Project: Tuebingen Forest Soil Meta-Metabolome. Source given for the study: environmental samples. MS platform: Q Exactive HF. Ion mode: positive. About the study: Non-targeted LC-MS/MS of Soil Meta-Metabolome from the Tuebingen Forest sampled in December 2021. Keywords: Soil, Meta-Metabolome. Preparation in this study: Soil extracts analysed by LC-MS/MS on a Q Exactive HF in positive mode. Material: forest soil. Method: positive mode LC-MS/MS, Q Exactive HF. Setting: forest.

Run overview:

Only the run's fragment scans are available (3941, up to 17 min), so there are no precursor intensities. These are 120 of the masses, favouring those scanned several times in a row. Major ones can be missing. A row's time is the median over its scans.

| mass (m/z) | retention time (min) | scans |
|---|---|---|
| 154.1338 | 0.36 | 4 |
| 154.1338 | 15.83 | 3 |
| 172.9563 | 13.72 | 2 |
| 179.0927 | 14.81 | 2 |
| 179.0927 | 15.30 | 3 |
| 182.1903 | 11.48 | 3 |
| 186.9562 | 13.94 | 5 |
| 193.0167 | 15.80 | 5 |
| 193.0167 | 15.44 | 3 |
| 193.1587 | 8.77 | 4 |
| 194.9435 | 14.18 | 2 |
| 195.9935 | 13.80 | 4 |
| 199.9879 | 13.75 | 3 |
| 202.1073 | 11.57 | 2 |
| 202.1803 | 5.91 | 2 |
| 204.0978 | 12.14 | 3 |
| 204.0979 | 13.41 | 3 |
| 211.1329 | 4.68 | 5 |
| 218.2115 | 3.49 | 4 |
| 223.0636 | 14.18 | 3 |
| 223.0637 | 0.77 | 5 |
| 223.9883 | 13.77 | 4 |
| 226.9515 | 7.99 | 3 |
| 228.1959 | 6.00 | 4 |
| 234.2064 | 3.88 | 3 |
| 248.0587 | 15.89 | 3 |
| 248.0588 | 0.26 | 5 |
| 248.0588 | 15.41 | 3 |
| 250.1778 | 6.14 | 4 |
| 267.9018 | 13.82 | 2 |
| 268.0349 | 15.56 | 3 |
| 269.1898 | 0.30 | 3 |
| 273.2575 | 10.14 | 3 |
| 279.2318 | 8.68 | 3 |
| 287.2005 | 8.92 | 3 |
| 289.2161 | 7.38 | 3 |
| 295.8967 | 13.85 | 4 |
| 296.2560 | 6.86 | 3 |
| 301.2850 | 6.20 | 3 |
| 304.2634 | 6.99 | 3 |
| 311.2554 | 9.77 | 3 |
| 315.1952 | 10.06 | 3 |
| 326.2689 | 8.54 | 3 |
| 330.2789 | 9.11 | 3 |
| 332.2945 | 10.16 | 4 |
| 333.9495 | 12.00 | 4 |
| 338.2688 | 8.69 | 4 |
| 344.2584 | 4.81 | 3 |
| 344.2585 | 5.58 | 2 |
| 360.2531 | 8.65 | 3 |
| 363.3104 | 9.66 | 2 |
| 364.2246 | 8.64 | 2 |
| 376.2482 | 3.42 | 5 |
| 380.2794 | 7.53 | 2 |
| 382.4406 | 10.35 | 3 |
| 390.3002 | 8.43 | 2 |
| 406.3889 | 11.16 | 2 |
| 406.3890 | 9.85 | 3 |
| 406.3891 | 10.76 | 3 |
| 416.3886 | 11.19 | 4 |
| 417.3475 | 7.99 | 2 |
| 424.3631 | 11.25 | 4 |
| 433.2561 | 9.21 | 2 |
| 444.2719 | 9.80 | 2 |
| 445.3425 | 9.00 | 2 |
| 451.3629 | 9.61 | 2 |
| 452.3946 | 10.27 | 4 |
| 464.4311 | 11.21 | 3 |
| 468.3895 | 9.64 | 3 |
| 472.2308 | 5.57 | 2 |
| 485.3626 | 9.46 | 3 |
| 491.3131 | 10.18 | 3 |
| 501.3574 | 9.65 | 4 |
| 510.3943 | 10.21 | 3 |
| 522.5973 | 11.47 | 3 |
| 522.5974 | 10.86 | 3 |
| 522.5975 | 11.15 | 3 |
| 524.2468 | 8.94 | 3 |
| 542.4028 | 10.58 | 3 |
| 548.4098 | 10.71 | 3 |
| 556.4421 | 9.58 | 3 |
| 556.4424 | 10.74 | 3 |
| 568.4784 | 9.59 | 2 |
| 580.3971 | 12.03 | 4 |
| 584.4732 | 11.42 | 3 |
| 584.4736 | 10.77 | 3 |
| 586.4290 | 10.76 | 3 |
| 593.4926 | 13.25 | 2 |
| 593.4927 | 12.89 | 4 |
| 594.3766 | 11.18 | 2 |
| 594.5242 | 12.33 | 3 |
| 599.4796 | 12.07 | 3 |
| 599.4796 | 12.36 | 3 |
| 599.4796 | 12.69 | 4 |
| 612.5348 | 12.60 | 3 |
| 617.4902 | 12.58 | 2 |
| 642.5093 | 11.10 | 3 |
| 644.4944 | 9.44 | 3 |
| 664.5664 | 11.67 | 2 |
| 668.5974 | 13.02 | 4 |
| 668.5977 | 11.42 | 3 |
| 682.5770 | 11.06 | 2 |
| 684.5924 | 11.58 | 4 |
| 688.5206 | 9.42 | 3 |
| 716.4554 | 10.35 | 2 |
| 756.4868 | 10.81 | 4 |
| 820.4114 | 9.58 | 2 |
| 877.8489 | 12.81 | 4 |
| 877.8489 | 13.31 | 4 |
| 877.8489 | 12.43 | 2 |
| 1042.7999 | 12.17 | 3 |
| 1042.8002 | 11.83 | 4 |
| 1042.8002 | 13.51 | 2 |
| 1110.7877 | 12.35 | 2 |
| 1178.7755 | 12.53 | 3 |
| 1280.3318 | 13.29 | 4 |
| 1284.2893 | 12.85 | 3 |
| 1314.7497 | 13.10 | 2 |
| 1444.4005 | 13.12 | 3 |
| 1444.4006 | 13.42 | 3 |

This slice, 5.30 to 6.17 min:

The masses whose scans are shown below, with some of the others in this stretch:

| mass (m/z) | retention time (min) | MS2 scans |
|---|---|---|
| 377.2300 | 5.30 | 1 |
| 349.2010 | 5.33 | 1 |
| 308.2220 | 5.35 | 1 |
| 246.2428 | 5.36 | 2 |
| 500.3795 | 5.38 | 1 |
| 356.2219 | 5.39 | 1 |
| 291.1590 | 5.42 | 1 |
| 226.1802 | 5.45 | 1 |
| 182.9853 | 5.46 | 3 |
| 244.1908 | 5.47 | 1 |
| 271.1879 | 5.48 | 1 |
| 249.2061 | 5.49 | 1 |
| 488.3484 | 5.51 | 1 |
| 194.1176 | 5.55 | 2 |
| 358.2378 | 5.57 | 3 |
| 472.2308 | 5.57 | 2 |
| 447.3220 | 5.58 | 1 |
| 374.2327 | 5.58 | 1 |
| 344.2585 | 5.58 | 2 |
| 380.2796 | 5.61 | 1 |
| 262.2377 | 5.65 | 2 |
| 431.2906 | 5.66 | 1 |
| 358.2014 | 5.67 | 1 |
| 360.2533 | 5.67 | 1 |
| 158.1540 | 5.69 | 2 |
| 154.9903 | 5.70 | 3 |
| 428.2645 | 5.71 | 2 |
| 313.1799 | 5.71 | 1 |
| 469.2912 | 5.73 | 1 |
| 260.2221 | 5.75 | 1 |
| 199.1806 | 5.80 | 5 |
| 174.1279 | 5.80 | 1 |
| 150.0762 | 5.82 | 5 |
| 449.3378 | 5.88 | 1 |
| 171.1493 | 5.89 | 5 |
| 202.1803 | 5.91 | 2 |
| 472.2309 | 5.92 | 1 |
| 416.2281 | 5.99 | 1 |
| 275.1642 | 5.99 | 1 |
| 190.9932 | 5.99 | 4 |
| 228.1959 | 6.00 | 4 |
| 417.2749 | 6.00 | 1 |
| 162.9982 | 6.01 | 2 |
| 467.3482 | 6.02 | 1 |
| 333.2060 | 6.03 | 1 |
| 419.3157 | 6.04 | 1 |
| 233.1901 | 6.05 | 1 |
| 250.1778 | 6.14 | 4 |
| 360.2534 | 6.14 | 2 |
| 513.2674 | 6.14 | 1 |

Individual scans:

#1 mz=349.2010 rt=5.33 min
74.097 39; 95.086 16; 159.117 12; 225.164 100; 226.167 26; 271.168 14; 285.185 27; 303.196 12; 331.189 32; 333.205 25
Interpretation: Likely formula C20H28O5 ([M+H]+, ion C20H29O5+).
Ranked candidates for C20H28O5 [M+H]+:
Gibberellin A53, C=C1CC23CC1(O)CCC2C1(C)CCCC(C)(C(=O)O)C1C3C(=O)O: 21%
Xylarenolide, CC1(CC(=O)O)CCC2(O)C(=CC3OC(=O)C4(C)CCCC2(C)C34)C1: 17%
not listed: 62%
Annotated peaks:
303.196 C19H27O3+
285.185 C19H25O2+
225.164 C17H21+
159.117 C12H15+
95.086 C7H11+

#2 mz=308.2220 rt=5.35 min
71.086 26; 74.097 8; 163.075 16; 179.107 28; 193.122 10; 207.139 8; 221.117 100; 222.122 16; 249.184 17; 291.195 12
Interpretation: Likely formula C18H26O3 ([M+NH4]+, ion C18H30NO3+).
Annotated peaks:
221.117 C13H17O3+
207.139 C13H19O2+
193.122 C12H17O2+
179.107 C11H15O2+
163.075 C10H11O2+
71.086 C5H11+

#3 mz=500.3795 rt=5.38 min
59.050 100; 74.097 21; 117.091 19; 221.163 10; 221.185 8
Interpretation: Tentative composition C24H54NO9+.
Annotated peaks:
117.091 C6H13O2+
59.050 C3H7O+

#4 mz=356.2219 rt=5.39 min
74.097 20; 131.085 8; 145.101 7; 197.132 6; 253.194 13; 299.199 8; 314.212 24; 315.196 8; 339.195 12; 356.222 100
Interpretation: Ion formula C22H30NO3+; adduct and structure open.
Annotated peaks:
356.222 C22H30NO3+ (precursor)
339.195 C22H27O3+
315.196 C20H27O3+
314.212 C20H28NO2+
197.132 C15H17+
145.101 C11H13+
131.085 C10H11+
74.097 C4H12N+

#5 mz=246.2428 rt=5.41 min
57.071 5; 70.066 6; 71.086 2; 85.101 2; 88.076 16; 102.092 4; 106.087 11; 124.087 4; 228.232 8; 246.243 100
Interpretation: Ion formula C14H32NO2+; adduct and structure open.
Annotated peaks:
246.243 C14H32NO2+ (precursor)
228.232 C14H30NO+
85.101 C6H13+
71.086 C5H11+
57.071 C4H9+

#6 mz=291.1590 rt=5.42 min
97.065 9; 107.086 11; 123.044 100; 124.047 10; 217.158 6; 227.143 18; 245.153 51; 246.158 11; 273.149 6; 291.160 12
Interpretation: Likely formula C17H22O4 ([M+H]+, ion C17H23O4+).
Ranked candidates for C17H22O4 [M+H]+:
CC1(C(=O)O)CCCC2(C)C3CCC(=O)C=C3C(=O)CC12: 11%
not listed: 89%
Annotated peaks:
291.160 C17H23O4+ (precursor)
273.149 C17H21O3+
245.153 C16H21O2+
227.143 C16H19O+
217.158 C15H21O+
123.044 C7H7O2+
107.086 C8H11+
97.065 C6H9O+

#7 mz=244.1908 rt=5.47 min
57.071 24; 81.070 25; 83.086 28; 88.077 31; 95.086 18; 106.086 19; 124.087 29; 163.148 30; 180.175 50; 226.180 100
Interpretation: Likely formula C13H25NO3 ([M+H]+, ion C13H26NO3+). Likely class: Fatty Acyls.
Ranked candidates for C13H25NO3 [M+H]+:
13-amino-13-oxotridecanoic acid, NC(=O)CCCCCCCCCCCC(=O)O (in silico): 21%
not listed: 79%
Annotated peaks:
226.180 C13H24NO2+
180.175 C12H22N+
163.148 C12H19+
106.086 C4H12NO2+
95.086 C7H11+
88.077 C4H10NO+
83.086 C6H11+
81.070 C6H9+
57.071 C4H9+

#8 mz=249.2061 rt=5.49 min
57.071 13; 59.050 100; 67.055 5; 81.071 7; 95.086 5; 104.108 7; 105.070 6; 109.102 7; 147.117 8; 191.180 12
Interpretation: Likely formula C13H28O4 ([M+H]+, ion C13H29O4+).
Ranked candidates for C13H28O4 [M+H]+:
2-[2-(2-butoxypropoxy)propoxy]propan-1-ol, CCCCOC(C)COC(C)COC(C)CO: 6%
3-[3-(3-butoxypropoxy)propoxy]propan-1-ol, CCCCOCCCOCCCOCCCO: 6%
not listed: 88%
Annotated peaks:
147.117 C11H15+
109.102 C8H13+
105.070 C8H9+
95.086 C7H11+
81.071 C6H9+
67.055 C5H7+
59.050 C3H7O+
57.071 C4H9+

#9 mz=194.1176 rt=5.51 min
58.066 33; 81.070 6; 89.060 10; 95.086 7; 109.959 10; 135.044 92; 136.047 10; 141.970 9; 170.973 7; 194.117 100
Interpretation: Tentative composition C11H16NO2+.
Ranked candidates for C11H16NO2 [M]+:
(3-carboxyphenyl)methyl-trimethylazanium, C[N+](C)(C)Cc1cccc(C(=O)O)c1: 47%
(4-carboxyphenyl)methyl-trimethylazanium, C[N+](C)(C)Cc1ccc(C(=O)O)cc1: 5%
not listed: 48%
Annotated peaks:
194.117 C11H16NO2+ (precursor)
135.044 C8H7O2+
95.086 C7H11+
81.070 C6H9+
58.066 C3H8N+

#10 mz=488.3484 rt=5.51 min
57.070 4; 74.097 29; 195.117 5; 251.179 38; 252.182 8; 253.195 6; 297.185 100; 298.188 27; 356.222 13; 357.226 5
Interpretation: Formula candidates: C28H46N3O4+ 0.13.

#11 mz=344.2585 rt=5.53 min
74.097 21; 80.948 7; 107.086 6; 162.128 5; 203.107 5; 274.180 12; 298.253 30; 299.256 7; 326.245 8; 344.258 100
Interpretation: Likely formula C22H33NO2 ([M+H]+, ion C22H34NO2+).
Annotated peaks:
344.258 C22H34NO2+ (precursor)
298.253 C21H32N+
274.180 C17H24NO2+
203.107 C13H15O2+
162.128 C11H16N+
107.086 C8H11+
74.097 C4H12N+

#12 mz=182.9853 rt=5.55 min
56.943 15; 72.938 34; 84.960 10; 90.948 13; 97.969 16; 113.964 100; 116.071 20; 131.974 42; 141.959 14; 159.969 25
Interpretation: Likely inorganic or metal-containing ion.

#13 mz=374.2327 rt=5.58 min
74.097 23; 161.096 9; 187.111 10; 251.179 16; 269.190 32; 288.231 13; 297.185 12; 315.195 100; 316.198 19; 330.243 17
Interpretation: Tentative composition C22H32NO4+.
Annotated peaks:
330.243 C21H32NO2+
315.195 C20H27O3+
297.185 C20H25O2+
269.190 C19H25O+
251.179 C19H23+
187.111 C13H15O+
161.096 C11H13O+
74.097 C4H12N+

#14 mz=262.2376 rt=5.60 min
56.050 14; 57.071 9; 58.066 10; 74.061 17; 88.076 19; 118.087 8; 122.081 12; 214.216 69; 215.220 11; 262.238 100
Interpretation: [M+H]+ of C14H31NO3; a weak lead is N,N-bis(2-hydroxyethyl)decan-1-amine oxide, CCCCCCCCCC[N+]([O-])(CCO)CCO or something close to it.
Annotated peaks:
262.238 C14H32NO3+ (precursor)
214.216 C13H28NO+
122.081 C4H12NO3+
118.087 C5H12NO2+
88.076 C4H10NO+
74.061 C3H8NO+
58.066 C3H8N+
57.071 C4H9+
56.050 C3H6N+

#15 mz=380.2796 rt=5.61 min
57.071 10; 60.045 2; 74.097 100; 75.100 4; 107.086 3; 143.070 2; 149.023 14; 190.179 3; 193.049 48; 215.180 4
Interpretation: Ion formula C22H38NO4+; adduct and structure open.
Annotated peaks:
215.180 C16H23+
193.049 C10H9O4+
149.023 C8H5O3+
74.097 C4H12N+
57.071 C4H9+

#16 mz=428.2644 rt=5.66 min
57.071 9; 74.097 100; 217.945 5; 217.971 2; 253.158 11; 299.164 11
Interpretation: Tentative composition C22H38NO7+.
Annotated peaks:
299.164 C19H23O3+
74.097 C4H12N+
57.071 C4H9+

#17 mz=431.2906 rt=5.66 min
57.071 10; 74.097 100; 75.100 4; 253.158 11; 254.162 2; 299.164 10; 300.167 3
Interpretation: Tentative composition C25H39N2O4+. Another ion of the same compound would help confirm this.
Annotated peaks:
299.164 C19H23O3+
253.158 C18H21O+
74.097 C4H12N+
57.071 C4H9+

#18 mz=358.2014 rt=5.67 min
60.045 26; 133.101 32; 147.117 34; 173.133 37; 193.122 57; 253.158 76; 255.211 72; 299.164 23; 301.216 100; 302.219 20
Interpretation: Ion formula C21H28NO4+; adduct and structure open.
Annotated peaks:
299.164 C19H23O3+
255.211 C19H27+
253.158 C18H21O+
193.122 C12H17O2+
173.133 C13H17+
147.117 C11H15+
133.101 C10H13+
60.045 C2H6NO+

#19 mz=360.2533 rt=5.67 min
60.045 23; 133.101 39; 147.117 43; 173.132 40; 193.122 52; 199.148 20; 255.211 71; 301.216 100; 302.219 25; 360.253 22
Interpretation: Likely formula C22H33NO3 ([M+H]+, ion C22H34NO3+). Likely class: Prenol lipids.
Annotated peaks:
360.253 C22H34NO3+ (precursor)
301.216 C20H29O2+
255.211 C19H27+
199.148 C15H19+
193.122 C12H17O2+
173.132 C13H17+
147.117 C11H15+
133.101 C10H13+
60.045 C2H6NO+

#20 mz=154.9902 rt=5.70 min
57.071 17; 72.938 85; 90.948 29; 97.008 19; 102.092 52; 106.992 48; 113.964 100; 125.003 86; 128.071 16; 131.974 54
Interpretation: Reads as iron adduct ion (FeC4H7N2O+).

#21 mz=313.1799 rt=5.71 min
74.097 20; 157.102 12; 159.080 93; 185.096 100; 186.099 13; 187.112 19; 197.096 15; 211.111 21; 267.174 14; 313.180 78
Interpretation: Ion formula C20H25O3+; adduct and structure open. Likely class: Prenol lipids.
Annotated peaks:
313.180 C20H25O3+ (precursor)
267.174 C19H23O+
211.111 C15H15O+
197.096 C14H13O+
187.112 C13H15O+
185.096 C13H13O+
159.080 C11H11O+
157.102 C12H13+

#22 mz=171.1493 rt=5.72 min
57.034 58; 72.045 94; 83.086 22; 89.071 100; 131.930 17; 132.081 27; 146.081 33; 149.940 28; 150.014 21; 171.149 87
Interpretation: Likely formula C9H18N2O ([M+H]+, ion C9H19N2O+).
Annotated peaks:
171.149 C9H19N2O+ (precursor)
89.071 C3H9N2O+
83.086 C6H11+
72.045 C3H6NO+
57.034 C3H5O+

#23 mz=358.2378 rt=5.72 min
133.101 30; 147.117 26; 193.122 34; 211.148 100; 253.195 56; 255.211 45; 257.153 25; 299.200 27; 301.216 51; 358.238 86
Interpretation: Ion formula C22H32NO3+; adduct and structure open. Likely class: Prenol lipids.
Annotated peaks:
358.238 C22H32NO3+ (precursor)
301.216 C20H29O2+
299.200 C20H27O2+
257.153 C17H21O2+
255.211 C19H27+
253.195 C19H25+
211.148 C16H19+
193.122 C12H17O2+
147.117 C11H15+
133.101 C10H13+

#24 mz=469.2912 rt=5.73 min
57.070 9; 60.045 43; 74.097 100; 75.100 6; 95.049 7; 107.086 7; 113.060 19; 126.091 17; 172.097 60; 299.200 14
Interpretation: Tentative composition C24H41N2O7+. Another ion of the same compound would help confirm this.
Annotated peaks:
172.097 C8H14NO3+
126.091 C7H12NO+
113.060 C6H9O2+
107.086 C8H11+
95.049 C6H7O+
74.097 C4H12N+
60.045 C2H6NO+
57.070 C4H9+

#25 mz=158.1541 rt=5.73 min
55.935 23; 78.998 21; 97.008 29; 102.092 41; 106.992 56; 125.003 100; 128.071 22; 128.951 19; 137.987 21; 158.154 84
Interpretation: Tentative composition C9H20NO+. Some main peaks are unassigned, so the spectrum may be mixed.

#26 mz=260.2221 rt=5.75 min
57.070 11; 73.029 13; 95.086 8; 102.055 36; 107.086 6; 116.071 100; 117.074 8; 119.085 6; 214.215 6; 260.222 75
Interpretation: Likely formula C14H29NO3 ([M+H]+, ion C14H30NO3+).
Annotated peaks:
260.222 C14H30NO3+ (precursor)
119.085 C9H11+
116.071 C5H10NO2+
107.086 C8H11+
102.055 C4H8NO2+
95.086 C7H11+
73.029 C3H5O2+
57.070 C4H9+

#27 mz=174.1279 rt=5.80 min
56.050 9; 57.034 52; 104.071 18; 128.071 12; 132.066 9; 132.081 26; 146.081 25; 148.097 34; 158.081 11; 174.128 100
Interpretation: Tentative composition C12H16N+.

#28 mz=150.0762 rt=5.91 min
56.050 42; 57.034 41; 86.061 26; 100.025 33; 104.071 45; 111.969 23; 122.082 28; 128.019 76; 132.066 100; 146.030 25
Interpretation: Likely formula C5H11NO4 ([M+H]+, ion C5H12NO4+). Some main peaks are unassigned, so the spectrum may be mixed.

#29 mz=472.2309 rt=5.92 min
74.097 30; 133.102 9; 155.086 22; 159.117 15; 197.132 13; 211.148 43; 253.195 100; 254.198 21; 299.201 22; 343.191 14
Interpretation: Small ions: 159.117 C12H15+, 155.086 C12H11+, 133.102 C10H13+.

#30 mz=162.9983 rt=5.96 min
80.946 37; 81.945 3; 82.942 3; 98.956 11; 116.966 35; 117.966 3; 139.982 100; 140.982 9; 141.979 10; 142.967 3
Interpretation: Likely inorganic or metal-containing ion.

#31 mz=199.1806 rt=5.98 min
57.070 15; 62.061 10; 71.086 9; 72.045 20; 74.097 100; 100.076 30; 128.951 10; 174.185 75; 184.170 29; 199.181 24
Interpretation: Likely formula C11H22N2O ([M+H]+, ion C11H23N2O+). Likely class: Organic carbonic acids and derivatives. A better scan would help confirm this.
Ranked candidates for C11H22N2O [M+H]+:
3-cyclohexyl-1,1-diethylurea, CCN(CC)C(=O)NC1CCCCC1: 41%
not listed: 59%
Annotated peaks:
199.181 C11H23N2O+ (precursor)
100.076 C5H10NO+
74.097 C4H12N+
72.045 C3H6NO+
71.086 C5H11+
62.061 C2H8NO+
57.070 C4H9+

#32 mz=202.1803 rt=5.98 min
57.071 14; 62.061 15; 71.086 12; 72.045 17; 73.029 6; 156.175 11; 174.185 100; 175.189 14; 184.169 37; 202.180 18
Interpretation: Likely formula C11H23NO2 ([M+H]+, ion C11H24NO2+). Likely class: Carboxylic acids and derivatives.
Ranked candidates for C11H23NO2 [M+H]+:
CCCCCCCCN(C=O)CCO (in silico): 19%
not listed: 81%
Annotated peaks:
202.180 C11H24NO2+ (precursor)
184.169 C11H22NO+
174.185 C10H24NO+
156.175 C10H22N+
73.029 C3H5O2+
72.045 C3H6NO+
71.086 C5H11+
62.061 C2H8NO+
57.071 C4H9+

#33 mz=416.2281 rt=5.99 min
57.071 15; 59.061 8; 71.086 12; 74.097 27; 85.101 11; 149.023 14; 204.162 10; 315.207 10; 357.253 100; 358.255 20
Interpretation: Small ions: 149.023 C8H5O3+, 85.101 C6H13+, 71.086 C5H11+.

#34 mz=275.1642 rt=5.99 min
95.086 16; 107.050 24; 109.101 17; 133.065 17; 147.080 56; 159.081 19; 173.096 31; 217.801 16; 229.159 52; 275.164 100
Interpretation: Ion formula C17H23O3+; adduct and structure open.
Annotated peaks:
275.164 C17H23O3+ (precursor)
229.159 C16H21O+
173.096 C12H13O+
159.081 C11H11O+
147.080 C10H11O+
133.065 C9H9O+
109.101 C8H13+
107.050 C7H7O+
95.086 C7H11+

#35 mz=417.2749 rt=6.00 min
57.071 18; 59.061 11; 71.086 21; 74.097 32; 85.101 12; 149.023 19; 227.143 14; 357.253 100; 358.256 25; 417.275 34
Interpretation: Tentative composition C24H37N2O4+. Another ion of the same compound would help confirm this.
Annotated peaks:
417.275 C24H37N2O4+ (precursor)
357.253 C22H33N2O2+
227.143 C16H19O+
149.023 C8H5O3+
85.101 C6H13+
74.097 C4H12N+
71.086 C5H11+
59.061 C2H7N2+
57.071 C4H9+

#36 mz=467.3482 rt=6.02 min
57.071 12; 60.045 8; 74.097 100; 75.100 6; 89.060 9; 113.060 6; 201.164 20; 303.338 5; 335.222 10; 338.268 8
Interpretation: Tentative composition C26H47N2O5+. Another ion of the same compound would help confirm this.
Annotated peaks:
338.268 C20H36NO3+
335.222 C20H31O4+
201.164 C15H21+
113.060 C6H9O2+
74.097 C4H12N+
60.045 C2H6NO+
57.071 C4H9+

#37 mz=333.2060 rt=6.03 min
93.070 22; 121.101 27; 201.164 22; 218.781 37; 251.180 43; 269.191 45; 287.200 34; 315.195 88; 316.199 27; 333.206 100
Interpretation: Tentatively CC(C)(O)c1ccc2c(c1)C(O)CC1C(C)(C(=O)O)CCCC21C (C20H28O4, [M+H]+).
Ranked candidates for C20H28O4 [M+H]+:
CC(C)(O)c1ccc2c(c1)C(O)CC1C(C)(C(=O)O)CCCC21C: 52%
C=C1C(=O)OC23CCC4C(C)(C(=O)O)CCCC4(C)C2CCC1C3: 6%
C=C1C(=O)C23CCC4C(C)(C(=O)O)CCCC4(C)C2CCC1(O)C3: 5%
C=C1C(=O)C23CCC4C(C)(C(=O)O)CCCC4(C)C2C(O)CC1C3: 5%
9-Hydroxy-15-oxokaur-16-en-19-oic acid, C=C1C(=O)C23CCC4C(C)(C(=O)O)CCCC4(C)C2(O)CCC1C3: 4%
not listed: 28%
Annotated peaks:
333.206 C20H29O4+ (precursor)
315.195 C20H27O3+
269.191 C19H25O+
251.180 C19H23+
201.164 C15H21+
121.101 C9H13+
93.070 C7H9+

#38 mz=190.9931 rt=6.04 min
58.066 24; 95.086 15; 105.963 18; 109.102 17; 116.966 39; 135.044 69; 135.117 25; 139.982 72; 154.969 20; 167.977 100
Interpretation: Likely inorganic or metal-containing ion.

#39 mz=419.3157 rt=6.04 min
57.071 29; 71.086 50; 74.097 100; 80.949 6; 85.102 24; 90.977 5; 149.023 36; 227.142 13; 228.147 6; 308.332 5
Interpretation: Ion formula C26H43O4+; adduct and structure open. Likely class: Benzene and substituted derivatives.
Annotated peaks:
149.023 C8H5O3+
85.102 C6H13+
71.086 C5H11+
57.071 C4H9+

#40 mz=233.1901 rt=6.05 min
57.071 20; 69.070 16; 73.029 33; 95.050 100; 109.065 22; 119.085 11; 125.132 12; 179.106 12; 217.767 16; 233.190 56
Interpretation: Ion formula C16H25O+; adduct and structure open.
Annotated peaks:
233.190 C16H25O+ (precursor)
125.132 C9H17+
119.085 C9H11+
109.065 C7H9O+
95.050 C6H7O+
69.070 C5H9+
57.071 C4H9+

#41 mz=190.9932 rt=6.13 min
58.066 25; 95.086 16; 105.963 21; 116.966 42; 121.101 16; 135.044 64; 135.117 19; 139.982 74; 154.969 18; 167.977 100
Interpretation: Likely inorganic or metal-containing ion.

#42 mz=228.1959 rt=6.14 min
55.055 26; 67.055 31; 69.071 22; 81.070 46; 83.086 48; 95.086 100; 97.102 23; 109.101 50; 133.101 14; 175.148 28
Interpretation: Ion formula C13H26NO2+; adduct and structure open.
Annotated peaks:
175.148 C13H19+
133.101 C10H13+
109.101 C8H13+
97.102 C7H13+
95.086 C7H11+
83.086 C6H11+
81.070 C6H9+
69.071 C5H9+
67.055 C5H7+
55.055 C4H7+

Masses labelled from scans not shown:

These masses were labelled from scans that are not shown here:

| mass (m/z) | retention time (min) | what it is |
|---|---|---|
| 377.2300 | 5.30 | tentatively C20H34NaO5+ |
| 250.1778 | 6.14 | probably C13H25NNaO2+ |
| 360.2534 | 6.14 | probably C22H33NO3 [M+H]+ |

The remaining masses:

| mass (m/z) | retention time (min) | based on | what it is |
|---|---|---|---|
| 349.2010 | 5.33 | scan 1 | probably C20H28O5 [M+H]+ |
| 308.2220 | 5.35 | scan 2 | probably C18H26O3 [M+NH4]+ |
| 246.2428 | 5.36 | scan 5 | C14H32NO2+ |
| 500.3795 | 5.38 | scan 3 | tentatively C24H54NO9+ |
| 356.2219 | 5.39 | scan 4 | C22H30NO3+ |
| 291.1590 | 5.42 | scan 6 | probably C17H22O4 [M+H]+ |
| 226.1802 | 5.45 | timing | probably [M+H-H2O]+ of the molecule that gives 244.1908 (C13H25NO3) |
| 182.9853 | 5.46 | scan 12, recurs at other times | probably an inorganic or metal-containing ion (perhaps background, or a peak's tail) |
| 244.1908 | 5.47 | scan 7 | probably C13H25NO3 [M+H]+ |
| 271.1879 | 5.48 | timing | probably [M+Na]+ of the molecule that gives 249.2061 (C13H28O4) |
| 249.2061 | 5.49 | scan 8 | probably C13H28O4 [M+H]+ |
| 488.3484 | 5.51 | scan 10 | unassigned |
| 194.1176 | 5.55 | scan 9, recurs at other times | tentatively C11H16NO2+ (perhaps background, or a peak's tail) |
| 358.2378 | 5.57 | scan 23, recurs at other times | C22H32NO3+ (perhaps background, or a peak's tail) |
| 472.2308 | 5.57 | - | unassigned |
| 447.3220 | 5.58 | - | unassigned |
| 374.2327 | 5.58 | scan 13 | tentatively C22H32NO4+ |
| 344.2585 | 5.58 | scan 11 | probably C22H33NO2 [M+H]+ |
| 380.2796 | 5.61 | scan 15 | C22H38NO4+ |
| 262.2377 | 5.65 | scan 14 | tentatively N,N-bis(2-hydroxyethyl)decan-1-amine oxide or an isomer, C14H31NO3 [M+H]+, usually a lab contaminant |
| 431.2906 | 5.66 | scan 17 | tentatively C25H39N2O4+ |
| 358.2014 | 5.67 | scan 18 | C21H28NO4+ |
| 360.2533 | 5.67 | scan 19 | probably C22H33NO3 [M+H]+ |
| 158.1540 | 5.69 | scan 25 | tentatively C9H20NO+ (the spectrum may be mixed) |
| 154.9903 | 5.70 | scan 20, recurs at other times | probably an iron adduct ion (perhaps background, or a peak's tail) |
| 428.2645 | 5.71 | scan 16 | tentatively C22H38NO7+ |
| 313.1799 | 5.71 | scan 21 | C20H25O3+ |
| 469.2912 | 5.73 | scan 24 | tentatively C24H41N2O7+ |
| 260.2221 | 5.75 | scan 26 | probably C14H29NO3 [M+H]+ |
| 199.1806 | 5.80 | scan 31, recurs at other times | probably C11H22N2O [M+H]+ (perhaps background, or a peak's tail) |
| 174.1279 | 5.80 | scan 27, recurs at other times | tentatively C12H16N+ (perhaps background, or a peak's tail) |
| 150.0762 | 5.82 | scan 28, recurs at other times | probably C5H11NO4 [M+H]+ (the spectrum may be mixed) (perhaps background, or a peak's tail) |
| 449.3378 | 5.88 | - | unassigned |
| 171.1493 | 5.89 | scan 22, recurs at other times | probably C9H18N2O [M+H]+ (perhaps background, or a peak's tail) |
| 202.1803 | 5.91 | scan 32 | probably C11H23NO2 [M+H]+ |
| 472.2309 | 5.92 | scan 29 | unassigned |
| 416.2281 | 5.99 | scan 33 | unassigned |
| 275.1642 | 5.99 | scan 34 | C17H23O3+ |
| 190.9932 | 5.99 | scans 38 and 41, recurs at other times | probably an inorganic or metal-containing ion (perhaps background, or a peak's tail) |
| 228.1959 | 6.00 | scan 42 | C13H26NO2+ |
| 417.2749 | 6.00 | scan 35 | tentatively C24H37N2O4+ |
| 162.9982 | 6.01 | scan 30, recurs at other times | probably an inorganic or metal-containing ion (perhaps background, or a peak's tail) |
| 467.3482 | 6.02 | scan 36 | tentatively C26H47N2O5+ |
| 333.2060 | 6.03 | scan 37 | tentatively CC(C)(O)c1ccc2c(c1)C(O)CC1C(C)(C(=O)O)CCCC21C, C20H28O4 [M+H]+ |
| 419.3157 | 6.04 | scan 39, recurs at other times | C26H43O4+ (perhaps background, or a peak's tail) |
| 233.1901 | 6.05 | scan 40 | C16H25O+ |
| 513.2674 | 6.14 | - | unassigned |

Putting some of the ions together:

- At 5.47 min, 2 masses probably come from one molecule, C13H25NO3: 244.1908 [M+H]+ and 226.1802 [M+H-H2O]+.
- At 5.49 min, 2 masses probably come from one molecule, C13H28O4: 249.2061 [M+H]+ and 271.1879 [M+Na]+.